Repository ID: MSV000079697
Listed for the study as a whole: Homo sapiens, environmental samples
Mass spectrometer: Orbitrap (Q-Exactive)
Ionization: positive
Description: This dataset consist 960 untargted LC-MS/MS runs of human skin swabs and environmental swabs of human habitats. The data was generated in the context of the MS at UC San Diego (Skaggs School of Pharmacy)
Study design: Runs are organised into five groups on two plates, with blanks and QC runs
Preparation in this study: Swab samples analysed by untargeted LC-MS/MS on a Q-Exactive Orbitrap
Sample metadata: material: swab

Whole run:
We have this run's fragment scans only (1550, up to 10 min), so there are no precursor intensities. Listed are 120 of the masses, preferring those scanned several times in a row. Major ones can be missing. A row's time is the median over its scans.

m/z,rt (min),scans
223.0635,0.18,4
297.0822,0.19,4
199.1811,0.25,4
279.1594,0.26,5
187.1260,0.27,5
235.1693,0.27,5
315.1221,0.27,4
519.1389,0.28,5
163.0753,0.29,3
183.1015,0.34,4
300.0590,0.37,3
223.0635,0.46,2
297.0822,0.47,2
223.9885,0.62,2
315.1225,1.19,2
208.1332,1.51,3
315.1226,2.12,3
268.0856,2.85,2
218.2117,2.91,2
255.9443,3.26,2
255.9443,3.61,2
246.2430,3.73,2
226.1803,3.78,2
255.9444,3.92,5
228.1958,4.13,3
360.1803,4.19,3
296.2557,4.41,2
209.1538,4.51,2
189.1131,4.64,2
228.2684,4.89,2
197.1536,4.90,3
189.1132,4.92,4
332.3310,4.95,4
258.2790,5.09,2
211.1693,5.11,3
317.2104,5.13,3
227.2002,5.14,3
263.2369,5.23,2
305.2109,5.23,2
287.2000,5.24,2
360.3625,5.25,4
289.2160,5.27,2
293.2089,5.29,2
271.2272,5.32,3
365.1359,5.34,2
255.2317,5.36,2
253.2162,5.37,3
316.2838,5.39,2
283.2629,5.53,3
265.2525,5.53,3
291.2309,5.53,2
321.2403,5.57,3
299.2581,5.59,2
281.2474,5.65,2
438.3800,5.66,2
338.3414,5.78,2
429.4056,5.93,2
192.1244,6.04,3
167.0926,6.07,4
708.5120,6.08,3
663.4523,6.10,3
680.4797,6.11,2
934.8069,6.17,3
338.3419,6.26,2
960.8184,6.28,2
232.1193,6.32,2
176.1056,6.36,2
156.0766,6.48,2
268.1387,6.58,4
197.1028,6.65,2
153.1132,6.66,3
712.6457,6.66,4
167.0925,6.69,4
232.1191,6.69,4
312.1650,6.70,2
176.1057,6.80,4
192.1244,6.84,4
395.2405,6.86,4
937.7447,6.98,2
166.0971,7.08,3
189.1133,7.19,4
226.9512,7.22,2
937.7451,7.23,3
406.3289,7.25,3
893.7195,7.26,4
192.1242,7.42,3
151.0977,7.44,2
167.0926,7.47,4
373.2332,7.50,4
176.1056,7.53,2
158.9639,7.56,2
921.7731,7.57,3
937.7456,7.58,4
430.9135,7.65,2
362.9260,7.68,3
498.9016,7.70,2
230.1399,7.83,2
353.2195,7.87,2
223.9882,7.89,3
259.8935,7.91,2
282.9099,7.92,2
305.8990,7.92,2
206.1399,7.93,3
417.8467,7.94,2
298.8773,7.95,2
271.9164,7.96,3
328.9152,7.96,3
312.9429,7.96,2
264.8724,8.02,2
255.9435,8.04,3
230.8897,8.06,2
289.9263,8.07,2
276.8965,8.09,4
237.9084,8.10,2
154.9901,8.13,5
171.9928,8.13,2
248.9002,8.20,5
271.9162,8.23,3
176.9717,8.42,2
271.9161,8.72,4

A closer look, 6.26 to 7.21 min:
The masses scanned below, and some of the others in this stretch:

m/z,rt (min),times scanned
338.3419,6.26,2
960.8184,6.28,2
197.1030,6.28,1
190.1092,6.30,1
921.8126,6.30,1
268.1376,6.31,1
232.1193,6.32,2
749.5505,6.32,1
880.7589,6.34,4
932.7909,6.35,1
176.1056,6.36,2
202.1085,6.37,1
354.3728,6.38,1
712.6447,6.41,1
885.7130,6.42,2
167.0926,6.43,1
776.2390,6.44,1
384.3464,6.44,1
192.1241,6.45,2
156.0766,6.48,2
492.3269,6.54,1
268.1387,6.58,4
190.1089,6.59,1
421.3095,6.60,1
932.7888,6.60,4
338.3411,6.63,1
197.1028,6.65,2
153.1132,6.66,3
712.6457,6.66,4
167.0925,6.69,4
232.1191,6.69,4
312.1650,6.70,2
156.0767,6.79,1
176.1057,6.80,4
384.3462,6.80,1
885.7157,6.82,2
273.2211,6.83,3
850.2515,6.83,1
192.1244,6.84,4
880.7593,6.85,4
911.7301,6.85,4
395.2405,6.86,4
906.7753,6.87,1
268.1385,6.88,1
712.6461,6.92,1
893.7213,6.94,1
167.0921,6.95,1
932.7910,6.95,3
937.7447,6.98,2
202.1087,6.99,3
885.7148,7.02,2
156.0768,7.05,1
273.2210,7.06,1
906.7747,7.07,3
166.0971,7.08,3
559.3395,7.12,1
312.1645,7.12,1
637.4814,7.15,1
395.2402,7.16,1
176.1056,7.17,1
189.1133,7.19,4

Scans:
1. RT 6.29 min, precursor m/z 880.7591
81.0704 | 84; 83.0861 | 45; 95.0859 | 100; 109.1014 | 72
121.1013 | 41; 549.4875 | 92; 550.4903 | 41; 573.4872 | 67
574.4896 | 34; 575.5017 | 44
Ion C53H102NO8+, likely [M+NH4]+ of C53H98O8; structure open. Confidence 0.86.
Peak assignments: 549.4875 C35H65O4+; 121.1013 C9H13+; 109.1014 C8H13+; 95.0859 C7H11+; 83.0861 C6H11+; 81.0704 C6H9+

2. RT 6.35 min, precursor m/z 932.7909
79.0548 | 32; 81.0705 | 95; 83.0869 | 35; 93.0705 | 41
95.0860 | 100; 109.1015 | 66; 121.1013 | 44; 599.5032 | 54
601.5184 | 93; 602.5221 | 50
Ion formula probably C57H106NO8+. Confidence 0.56.
Peak assignments: 601.5184 C39H69O4+; 599.5032 C39H67O4+; 121.1013 C9H13+; 109.1015 C8H13+; 95.0860 C7H11+; 93.0705 C7H9+; 81.0705 C6H9+; 79.0548 C6H7+

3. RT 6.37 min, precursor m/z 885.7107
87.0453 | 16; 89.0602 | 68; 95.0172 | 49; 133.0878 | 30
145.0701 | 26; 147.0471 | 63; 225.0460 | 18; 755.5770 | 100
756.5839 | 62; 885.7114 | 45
Ion formula probably C53H98NaO8+. Another ion of the same compound would help confirm this.

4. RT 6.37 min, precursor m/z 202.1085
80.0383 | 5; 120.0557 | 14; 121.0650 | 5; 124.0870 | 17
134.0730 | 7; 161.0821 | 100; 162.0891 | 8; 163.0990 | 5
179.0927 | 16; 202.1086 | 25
The ion is C10H12N5+. A better scan would help confirm this. Confidence 0.98.
Peak assignments: 202.1086 C10H12N5+ (precursor); 163.0990 C8H11N4+ (C2HN lost); 161.0821 C8H9N4+ (C2H3N lost); 124.0870 C6H10N3+ (C4H2N2 lost); 120.0557 C6H6N3+ (C4H6N2 lost)

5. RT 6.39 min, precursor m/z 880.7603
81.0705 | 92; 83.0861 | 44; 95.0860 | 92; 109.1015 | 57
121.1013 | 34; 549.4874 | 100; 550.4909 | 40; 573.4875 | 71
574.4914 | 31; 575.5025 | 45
Ion C53H102NO8+, likely [M+NH4]+ of C53H98O8; structure open. Confidence 0.86.
Peak assignments: 575.5025 C37H67O4+; 549.4874 C35H65O4+; 121.1013 C9H13+; 109.1015 C8H13+; 95.0860 C7H11+; 83.0861 C6H11+; 81.0705 C6H9+

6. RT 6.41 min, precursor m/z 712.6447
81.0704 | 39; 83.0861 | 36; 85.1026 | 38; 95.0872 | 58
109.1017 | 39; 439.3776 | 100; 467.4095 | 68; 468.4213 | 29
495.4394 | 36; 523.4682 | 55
triacylglycerol; TG 40:0; C43H82O6; [M+NH4]+. Sum composition; the individual chains are not resolved.
Peak assignments: 467.4095 C29H55O4+; 439.3776 C27H51O4+; 109.1017 C8H13+; 83.0861 C6H11+; 81.0704 C6H9+

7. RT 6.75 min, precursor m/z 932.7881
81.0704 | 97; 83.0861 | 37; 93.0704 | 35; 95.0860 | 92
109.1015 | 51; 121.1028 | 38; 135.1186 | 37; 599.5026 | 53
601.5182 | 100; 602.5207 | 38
Ion formula probably C57H106NO8+. Confidence 0.56.
Peak assignments: 601.5182 C39H69O4+; 599.5026 C39H67O4+; 109.1015 C8H13+; 95.0860 C7H11+; 93.0704 C7H9+; 83.0861 C6H11+; 81.0704 C6H9+

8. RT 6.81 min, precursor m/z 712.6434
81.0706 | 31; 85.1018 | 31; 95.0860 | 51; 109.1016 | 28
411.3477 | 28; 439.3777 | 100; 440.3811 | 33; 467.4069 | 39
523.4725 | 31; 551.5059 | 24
Lipid: TG 40:0 (C43H82O6, [M+NH4]+). Only the total of carbons and double bonds is known.
Peak assignments: 551.5059 C35H67O4+ (C8H19NO2 lost); 523.4725 C33H63O4+ (C10H23NO2 lost); 439.3777 C27H51O4+; 411.3477 C25H47O4+; 109.1016 C8H13+; 95.0860 C7H11+; 85.1018 C6H13+; 81.0706 C6H9+

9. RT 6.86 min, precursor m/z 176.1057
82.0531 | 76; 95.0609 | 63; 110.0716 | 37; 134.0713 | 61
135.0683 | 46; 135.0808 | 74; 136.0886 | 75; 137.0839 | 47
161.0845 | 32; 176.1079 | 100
Small ions: 135.0808 C9H11O+, 134.0713 C7H8N3+, 110.0716 C5H8N3+. No formula scored well. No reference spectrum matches.

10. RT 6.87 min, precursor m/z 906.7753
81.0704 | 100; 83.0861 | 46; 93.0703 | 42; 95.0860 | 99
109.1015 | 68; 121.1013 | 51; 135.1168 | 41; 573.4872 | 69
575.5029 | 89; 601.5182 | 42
Ion formula probably C55H104NO8+. Confidence 0.54.
Peak assignments: 601.5182 C39H69O4+; 575.5029 C37H67O4+; 573.4872 C37H65O4+; 135.1168 C10H15+; 121.1013 C9H13+; 109.1015 C8H13+; 95.0860 C7H11+; 93.0703 C7H9+; 83.0861 C6H11+; 81.0704 C6H9+

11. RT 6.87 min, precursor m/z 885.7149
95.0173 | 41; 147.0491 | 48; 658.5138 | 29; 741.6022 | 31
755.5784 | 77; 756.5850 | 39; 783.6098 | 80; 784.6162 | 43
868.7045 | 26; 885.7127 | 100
Ion formula probably C53H98NaO8+. Another ion of the same compound would help confirm this.

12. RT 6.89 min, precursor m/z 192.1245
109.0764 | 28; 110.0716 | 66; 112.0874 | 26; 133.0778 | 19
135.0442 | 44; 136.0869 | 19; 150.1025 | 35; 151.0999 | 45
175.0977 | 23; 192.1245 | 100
The ion is C9H14N5+. A better scan would help confirm this.

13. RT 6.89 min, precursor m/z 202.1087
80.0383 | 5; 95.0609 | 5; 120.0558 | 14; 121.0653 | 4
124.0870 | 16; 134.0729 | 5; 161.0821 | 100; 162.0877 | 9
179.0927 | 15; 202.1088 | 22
The ion is C10H12N5+. A better scan would help confirm this. Confidence 0.98.
Peak assignments: 202.1088 C10H12N5+ (precursor); 161.0821 C8H9N4+ (C2H3N lost); 124.0870 C6H10N3+ (C4H2N2 lost); 120.0558 C6H6N3+ (C4H6N2 lost); 95.0609 C5H7N2+ (C5H5N3 lost)

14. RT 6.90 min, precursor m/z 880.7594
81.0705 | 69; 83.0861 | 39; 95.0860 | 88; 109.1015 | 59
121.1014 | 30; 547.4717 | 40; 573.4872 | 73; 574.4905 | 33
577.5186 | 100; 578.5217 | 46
Ion C53H102NO8+, likely [M+NH4]+ of C53H98O8; structure open. Confidence 0.86.
Peak assignments: 577.5186 C37H69O4+; 547.4717 C35H63O4+; 121.1014 C9H13+; 109.1015 C8H13+; 95.0860 C7H11+; 83.0861 C6H11+; 81.0705 C6H9+

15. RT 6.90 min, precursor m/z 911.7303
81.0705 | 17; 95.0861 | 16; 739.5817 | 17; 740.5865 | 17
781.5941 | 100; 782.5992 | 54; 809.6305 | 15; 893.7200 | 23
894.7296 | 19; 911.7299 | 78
Ion formula probably C55H100NaO8+.
Peak assignments: 911.7299 C55H100NaO8+ (precursor); 894.7296 C55H99NaO7+•; 893.7200 C55H98NaO7+ (H2O lost); 809.6305 C49H86NaO7+ (C6H14O lost); 781.5941 C47H82NaO7+ (C8H18O lost); 95.0861 C7H11+; 81.0705 C6H9+

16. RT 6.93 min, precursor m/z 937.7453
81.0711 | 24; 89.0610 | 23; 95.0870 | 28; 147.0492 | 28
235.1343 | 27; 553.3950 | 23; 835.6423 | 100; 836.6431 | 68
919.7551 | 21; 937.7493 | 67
The ion is C57H102NaO8+. A better scan would help confirm this.

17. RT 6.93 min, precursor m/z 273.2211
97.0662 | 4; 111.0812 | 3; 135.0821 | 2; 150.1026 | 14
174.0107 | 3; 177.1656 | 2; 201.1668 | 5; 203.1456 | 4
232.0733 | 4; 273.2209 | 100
Ion C19H29O+, likely [M+H]+ of C19H28O; structure open.

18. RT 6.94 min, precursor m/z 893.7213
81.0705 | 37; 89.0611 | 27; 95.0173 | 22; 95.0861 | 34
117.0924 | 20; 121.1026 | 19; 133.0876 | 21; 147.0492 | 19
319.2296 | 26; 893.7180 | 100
Small ions: 95.0861 C7H11+, 81.0705 C6H9+. No formula scored well. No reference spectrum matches.

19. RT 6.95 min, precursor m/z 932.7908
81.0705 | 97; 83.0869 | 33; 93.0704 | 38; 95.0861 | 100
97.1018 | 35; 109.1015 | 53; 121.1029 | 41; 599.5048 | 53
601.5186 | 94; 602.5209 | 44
Ion formula probably C57H106NO8+. Confidence 0.56.
Peak assignments: 601.5186 C39H69O4+; 599.5048 C39H67O4+; 109.1015 C8H13+; 97.1018 C7H13+; 95.0861 C7H11+; 93.0704 C7H9+; 81.0705 C6H9+

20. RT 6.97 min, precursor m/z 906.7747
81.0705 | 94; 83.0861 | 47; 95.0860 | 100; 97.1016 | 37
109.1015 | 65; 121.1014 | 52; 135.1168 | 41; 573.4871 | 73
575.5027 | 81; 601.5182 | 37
Ion formula probably C55H104NO8+. Confidence 0.54.
Peak assignments: 601.5182 C39H69O4+; 575.5027 C37H67O4+; 573.4871 C37H65O4+; 135.1168 C10H15+; 121.1014 C9H13+; 109.1015 C8H13+; 97.1016 C7H13+; 95.0860 C7H11+; 83.0861 C6H11+; 81.0705 C6H9+

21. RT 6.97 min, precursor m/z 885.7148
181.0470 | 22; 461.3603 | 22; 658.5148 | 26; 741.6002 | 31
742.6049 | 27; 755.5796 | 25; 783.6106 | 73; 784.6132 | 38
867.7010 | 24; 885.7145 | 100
Ion formula probably C53H98NaO8+.
Peak assignments: 885.7145 C53H98NaO8+ (precursor); 783.6106 C47H84NaO7+ (C6H14O lost); 755.5796 C45H80NaO7+ (C8H18O lost); 741.6002 C45H82NaO6+ (C8H16O2 lost); 658.5148 C39H71NaO6+•; 461.3603 C27H50NaO4+; 181.0470 C7H10NaO4+

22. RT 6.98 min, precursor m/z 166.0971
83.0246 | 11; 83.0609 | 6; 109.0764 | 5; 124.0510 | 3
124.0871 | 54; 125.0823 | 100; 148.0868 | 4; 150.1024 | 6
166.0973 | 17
The ion is C8H12N3O+. A better scan would help confirm this.

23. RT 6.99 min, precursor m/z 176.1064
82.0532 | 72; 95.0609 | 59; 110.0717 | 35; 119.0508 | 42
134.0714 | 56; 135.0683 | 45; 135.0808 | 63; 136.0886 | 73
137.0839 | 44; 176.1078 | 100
Ion formula probably C11H14NO+. A better scan would help confirm this.

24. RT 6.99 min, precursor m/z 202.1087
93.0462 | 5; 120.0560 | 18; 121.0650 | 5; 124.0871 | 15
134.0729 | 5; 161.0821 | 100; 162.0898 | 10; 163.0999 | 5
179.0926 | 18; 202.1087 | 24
The ion is C10H12N5+. A better scan would help confirm this. Confidence 0.98.
Peak assignments: 202.1087 C10H12N5+ (precursor); 162.0898 C8H10N4+•; 161.0821 C8H9N4+ (C2H3N lost); 124.0871 C6H10N3+ (C4H2N2 lost); 120.0560 C6H6N3+ (C4H6N2 lost)

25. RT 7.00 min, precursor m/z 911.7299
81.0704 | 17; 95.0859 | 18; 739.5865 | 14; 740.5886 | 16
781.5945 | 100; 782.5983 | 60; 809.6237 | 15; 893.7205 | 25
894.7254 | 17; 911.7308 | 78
Ion formula probably C55H100NaO8+.
Peak assignments: 911.7308 C55H100NaO8+ (precursor); 893.7205 C55H98NaO7+ (H2O lost); 781.5945 C47H82NaO7+ (C8H18O lost); 739.5865 C45H80NaO6+ (C10H20O2 lost); 95.0859 C7H11+; 81.0704 C6H9+

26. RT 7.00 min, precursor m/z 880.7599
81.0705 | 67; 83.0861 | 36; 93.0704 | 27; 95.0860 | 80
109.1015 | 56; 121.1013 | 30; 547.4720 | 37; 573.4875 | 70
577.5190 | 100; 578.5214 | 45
Ion C53H102NO8+, likely [M+NH4]+ of C53H98O8; structure open. Confidence 0.85.
Peak assignments: 577.5190 C37H69O4+; 547.4720 C35H63O4+; 121.1013 C9H13+; 109.1015 C8H13+; 95.0860 C7H11+; 93.0704 C7H9+; 83.0861 C6H11+; 81.0705 C6H9+

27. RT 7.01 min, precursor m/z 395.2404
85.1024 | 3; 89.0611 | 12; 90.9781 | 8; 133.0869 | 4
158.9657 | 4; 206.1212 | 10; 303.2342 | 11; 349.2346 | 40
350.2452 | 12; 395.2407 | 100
Ion formula probably C20H36NaO6+. Confidence 0.66.
Peak assignments: 395.2407 C20H36NaO6+ (precursor); 349.2346 C19H34NaO4+ (CH2O2 lost); 303.2342 C20H31O2+; 133.0869 C6H13O3+; 85.1024 C6H13+

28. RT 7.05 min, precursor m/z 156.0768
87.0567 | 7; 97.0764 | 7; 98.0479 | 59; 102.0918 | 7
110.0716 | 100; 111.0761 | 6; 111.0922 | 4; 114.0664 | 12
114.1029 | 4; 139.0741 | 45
Ion C6H10N3O2+, likely [M+H]+ of C6H9N3O2; structure open. Confidence 0.80.
Peak assignments: 139.0741 C6H9N3O+•; 114.0664 C4H8N3O+ (C2H2O lost); 110.0716 C5H8N3+ (CH2O2 lost); 97.0764 C5H9N2+ (CHNO2 lost)

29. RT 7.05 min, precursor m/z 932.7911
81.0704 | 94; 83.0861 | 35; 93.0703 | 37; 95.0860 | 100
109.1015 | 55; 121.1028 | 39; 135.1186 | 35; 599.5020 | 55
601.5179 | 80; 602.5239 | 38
Ion formula probably C57H106NO8+. Confidence 0.56.
Peak assignments: 601.5179 C39H69O4+; 109.1015 C8H13+; 95.0860 C7H11+; 93.0703 C7H9+; 83.0861 C6H11+; 81.0704 C6H9+

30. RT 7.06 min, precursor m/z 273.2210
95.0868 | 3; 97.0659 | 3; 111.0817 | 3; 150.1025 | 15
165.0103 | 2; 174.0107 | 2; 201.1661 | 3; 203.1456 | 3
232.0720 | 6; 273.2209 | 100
Ion C19H29O+, likely [M+H]+ of C19H28O; structure open.

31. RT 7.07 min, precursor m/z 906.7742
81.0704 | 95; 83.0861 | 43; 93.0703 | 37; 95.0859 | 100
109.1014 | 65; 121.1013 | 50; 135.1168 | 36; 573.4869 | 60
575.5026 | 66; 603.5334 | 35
Ion formula probably C55H104NO8+. Confidence 0.54.
Peak assignments: 575.5026 C37H67O4+; 573.4869 C37H65O4+; 135.1168 C10H15+; 121.1013 C9H13+; 109.1014 C8H13+; 95.0859 C7H11+; 93.0703 C7H9+; 83.0861 C6H11+; 81.0704 C6H9+

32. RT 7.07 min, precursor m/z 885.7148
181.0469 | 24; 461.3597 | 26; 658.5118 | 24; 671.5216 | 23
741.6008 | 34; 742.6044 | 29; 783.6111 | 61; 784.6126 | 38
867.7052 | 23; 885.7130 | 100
Ion formula probably C53H98NaO8+.
Peak assignments: 885.7130 C53H98NaO8+ (precursor); 867.7052 C53H96NaO7+ (H2O lost); 783.6111 C47H84NaO7+ (C6H14O lost); 741.6008 C45H82NaO6+ (C8H16O2 lost); 671.5216 C40H72NaO6+; 461.3597 C27H50NaO4+; 181.0469 C7H10NaO4+

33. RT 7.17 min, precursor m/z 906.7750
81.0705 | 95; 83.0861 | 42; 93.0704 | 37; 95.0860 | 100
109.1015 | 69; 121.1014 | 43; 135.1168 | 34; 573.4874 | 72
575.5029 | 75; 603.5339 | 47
Ion formula probably C55H104NO8+. Confidence 0.54.
Peak assignments: 603.5339 C39H71O4+; 575.5029 C37H67O4+; 573.4874 C37H65O4+; 135.1168 C10H15+; 121.1014 C9H13+; 109.1015 C8H13+; 95.0860 C7H11+; 93.0704 C7H9+; 83.0861 C6H11+; 81.0705 C6H9+

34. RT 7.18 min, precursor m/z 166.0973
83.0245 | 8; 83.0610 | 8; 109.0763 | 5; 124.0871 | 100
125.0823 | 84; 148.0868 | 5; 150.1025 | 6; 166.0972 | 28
Ion C8H12N3O+, likely [M+H]+ of C8H11N3O; structure open. Confidence 0.88.
Possible structures for C8H11N3O [M+H]+ (probability): N-(2,5-dimethylpyrimidin-4-yl)acetamide, CC(=O)Nc1nc(C)ncc1C (in silico) (9%); CC(=O)Nc1cnc(C)nc1C (in silico) (4%); CC(=O)Nc1nc(C)cnc1C (in silico) (4%); other (83%)
Peak assignments: 166.0972 C8H12N3O+ (precursor); 148.0868 C8H10N3+ (H2O lost); 124.0871 C6H10N3+ (C2H2O lost); 109.0763 C6H9N2+ (C2H3NO lost); 83.0610 C4H7N2+ (C4H5NO lost); 83.0245 C3H3N2O+ (C5H9N lost)

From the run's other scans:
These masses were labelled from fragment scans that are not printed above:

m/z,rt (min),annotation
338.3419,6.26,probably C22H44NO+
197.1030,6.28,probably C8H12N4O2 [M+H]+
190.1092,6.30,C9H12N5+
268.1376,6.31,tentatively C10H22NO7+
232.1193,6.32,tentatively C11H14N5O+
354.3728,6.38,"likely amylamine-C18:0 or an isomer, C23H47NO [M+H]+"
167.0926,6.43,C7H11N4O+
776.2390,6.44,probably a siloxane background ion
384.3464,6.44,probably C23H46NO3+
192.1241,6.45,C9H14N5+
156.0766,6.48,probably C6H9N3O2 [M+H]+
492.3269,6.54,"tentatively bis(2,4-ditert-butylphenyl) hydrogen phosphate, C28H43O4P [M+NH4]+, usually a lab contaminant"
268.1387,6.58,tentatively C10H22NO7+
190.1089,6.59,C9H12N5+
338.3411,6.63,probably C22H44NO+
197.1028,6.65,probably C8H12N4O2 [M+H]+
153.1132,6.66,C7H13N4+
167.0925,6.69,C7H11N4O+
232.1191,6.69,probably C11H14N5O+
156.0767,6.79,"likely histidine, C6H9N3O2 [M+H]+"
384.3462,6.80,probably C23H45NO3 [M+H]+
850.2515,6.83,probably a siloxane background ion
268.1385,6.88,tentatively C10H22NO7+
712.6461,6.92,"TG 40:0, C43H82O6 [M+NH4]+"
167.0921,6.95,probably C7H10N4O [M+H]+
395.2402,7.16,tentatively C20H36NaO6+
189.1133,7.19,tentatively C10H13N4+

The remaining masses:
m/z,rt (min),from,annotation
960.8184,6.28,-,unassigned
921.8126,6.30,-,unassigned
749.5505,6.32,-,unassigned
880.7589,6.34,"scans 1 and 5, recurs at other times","probably C53H98O8 [M+NH4]+ (perhaps background, or a peak's tail)"
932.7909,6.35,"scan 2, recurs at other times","tentatively C57H106NO8+ (perhaps background, or a peak's tail)"
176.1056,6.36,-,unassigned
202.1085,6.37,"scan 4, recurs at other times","probably C10H12N5+ (perhaps background, or a peak's tail)"
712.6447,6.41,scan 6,"TG 40:0, C43H82O6 [M+NH4]+"
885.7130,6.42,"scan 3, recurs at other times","tentatively C53H98NaO8+ (perhaps background, or a peak's tail)"
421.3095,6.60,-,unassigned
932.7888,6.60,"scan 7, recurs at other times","tentatively C57H106NO8+ (perhaps background, or a peak's tail)"
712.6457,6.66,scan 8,"TG 40:0, C43H82O6 [M+NH4]+"
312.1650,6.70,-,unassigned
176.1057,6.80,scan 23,tentatively C11H14NO+
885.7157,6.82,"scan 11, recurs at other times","tentatively C53H98NaO8+ (perhaps background, or a peak's tail)"
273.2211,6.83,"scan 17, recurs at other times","probably C19H28O [M+H]+ (perhaps background, or a peak's tail)"
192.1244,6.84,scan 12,probably C9H14N5+
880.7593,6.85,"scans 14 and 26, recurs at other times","probably C53H98O8 [M+NH4]+ (perhaps background, or a peak's tail)"
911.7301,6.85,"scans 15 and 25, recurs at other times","tentatively C55H100NaO8+ (perhaps background, or a peak's tail)"
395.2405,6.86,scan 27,tentatively C20H36NaO6+
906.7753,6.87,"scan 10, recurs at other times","tentatively C55H104NO8+ (perhaps background, or a peak's tail)"
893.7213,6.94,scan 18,unassigned
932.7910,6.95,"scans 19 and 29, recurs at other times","tentatively C57H106NO8+ (perhaps background, or a peak's tail)"
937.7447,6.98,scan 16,probably C57H102NaO8+
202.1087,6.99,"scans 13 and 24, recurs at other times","probably C10H12N5+ (perhaps background, or a peak's tail)"
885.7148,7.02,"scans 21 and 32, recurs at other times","tentatively C53H98NaO8+ (perhaps background, or a peak's tail)"
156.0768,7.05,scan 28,probably C6H9N3O2 [M+H]+
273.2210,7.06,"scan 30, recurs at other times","probably C19H28O [M+H]+ (perhaps background, or a peak's tail)"
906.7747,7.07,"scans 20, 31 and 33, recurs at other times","tentatively C55H104NO8+ (perhaps background, or a peak's tail)"
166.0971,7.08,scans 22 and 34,probably C8H11N3O [M+H]+
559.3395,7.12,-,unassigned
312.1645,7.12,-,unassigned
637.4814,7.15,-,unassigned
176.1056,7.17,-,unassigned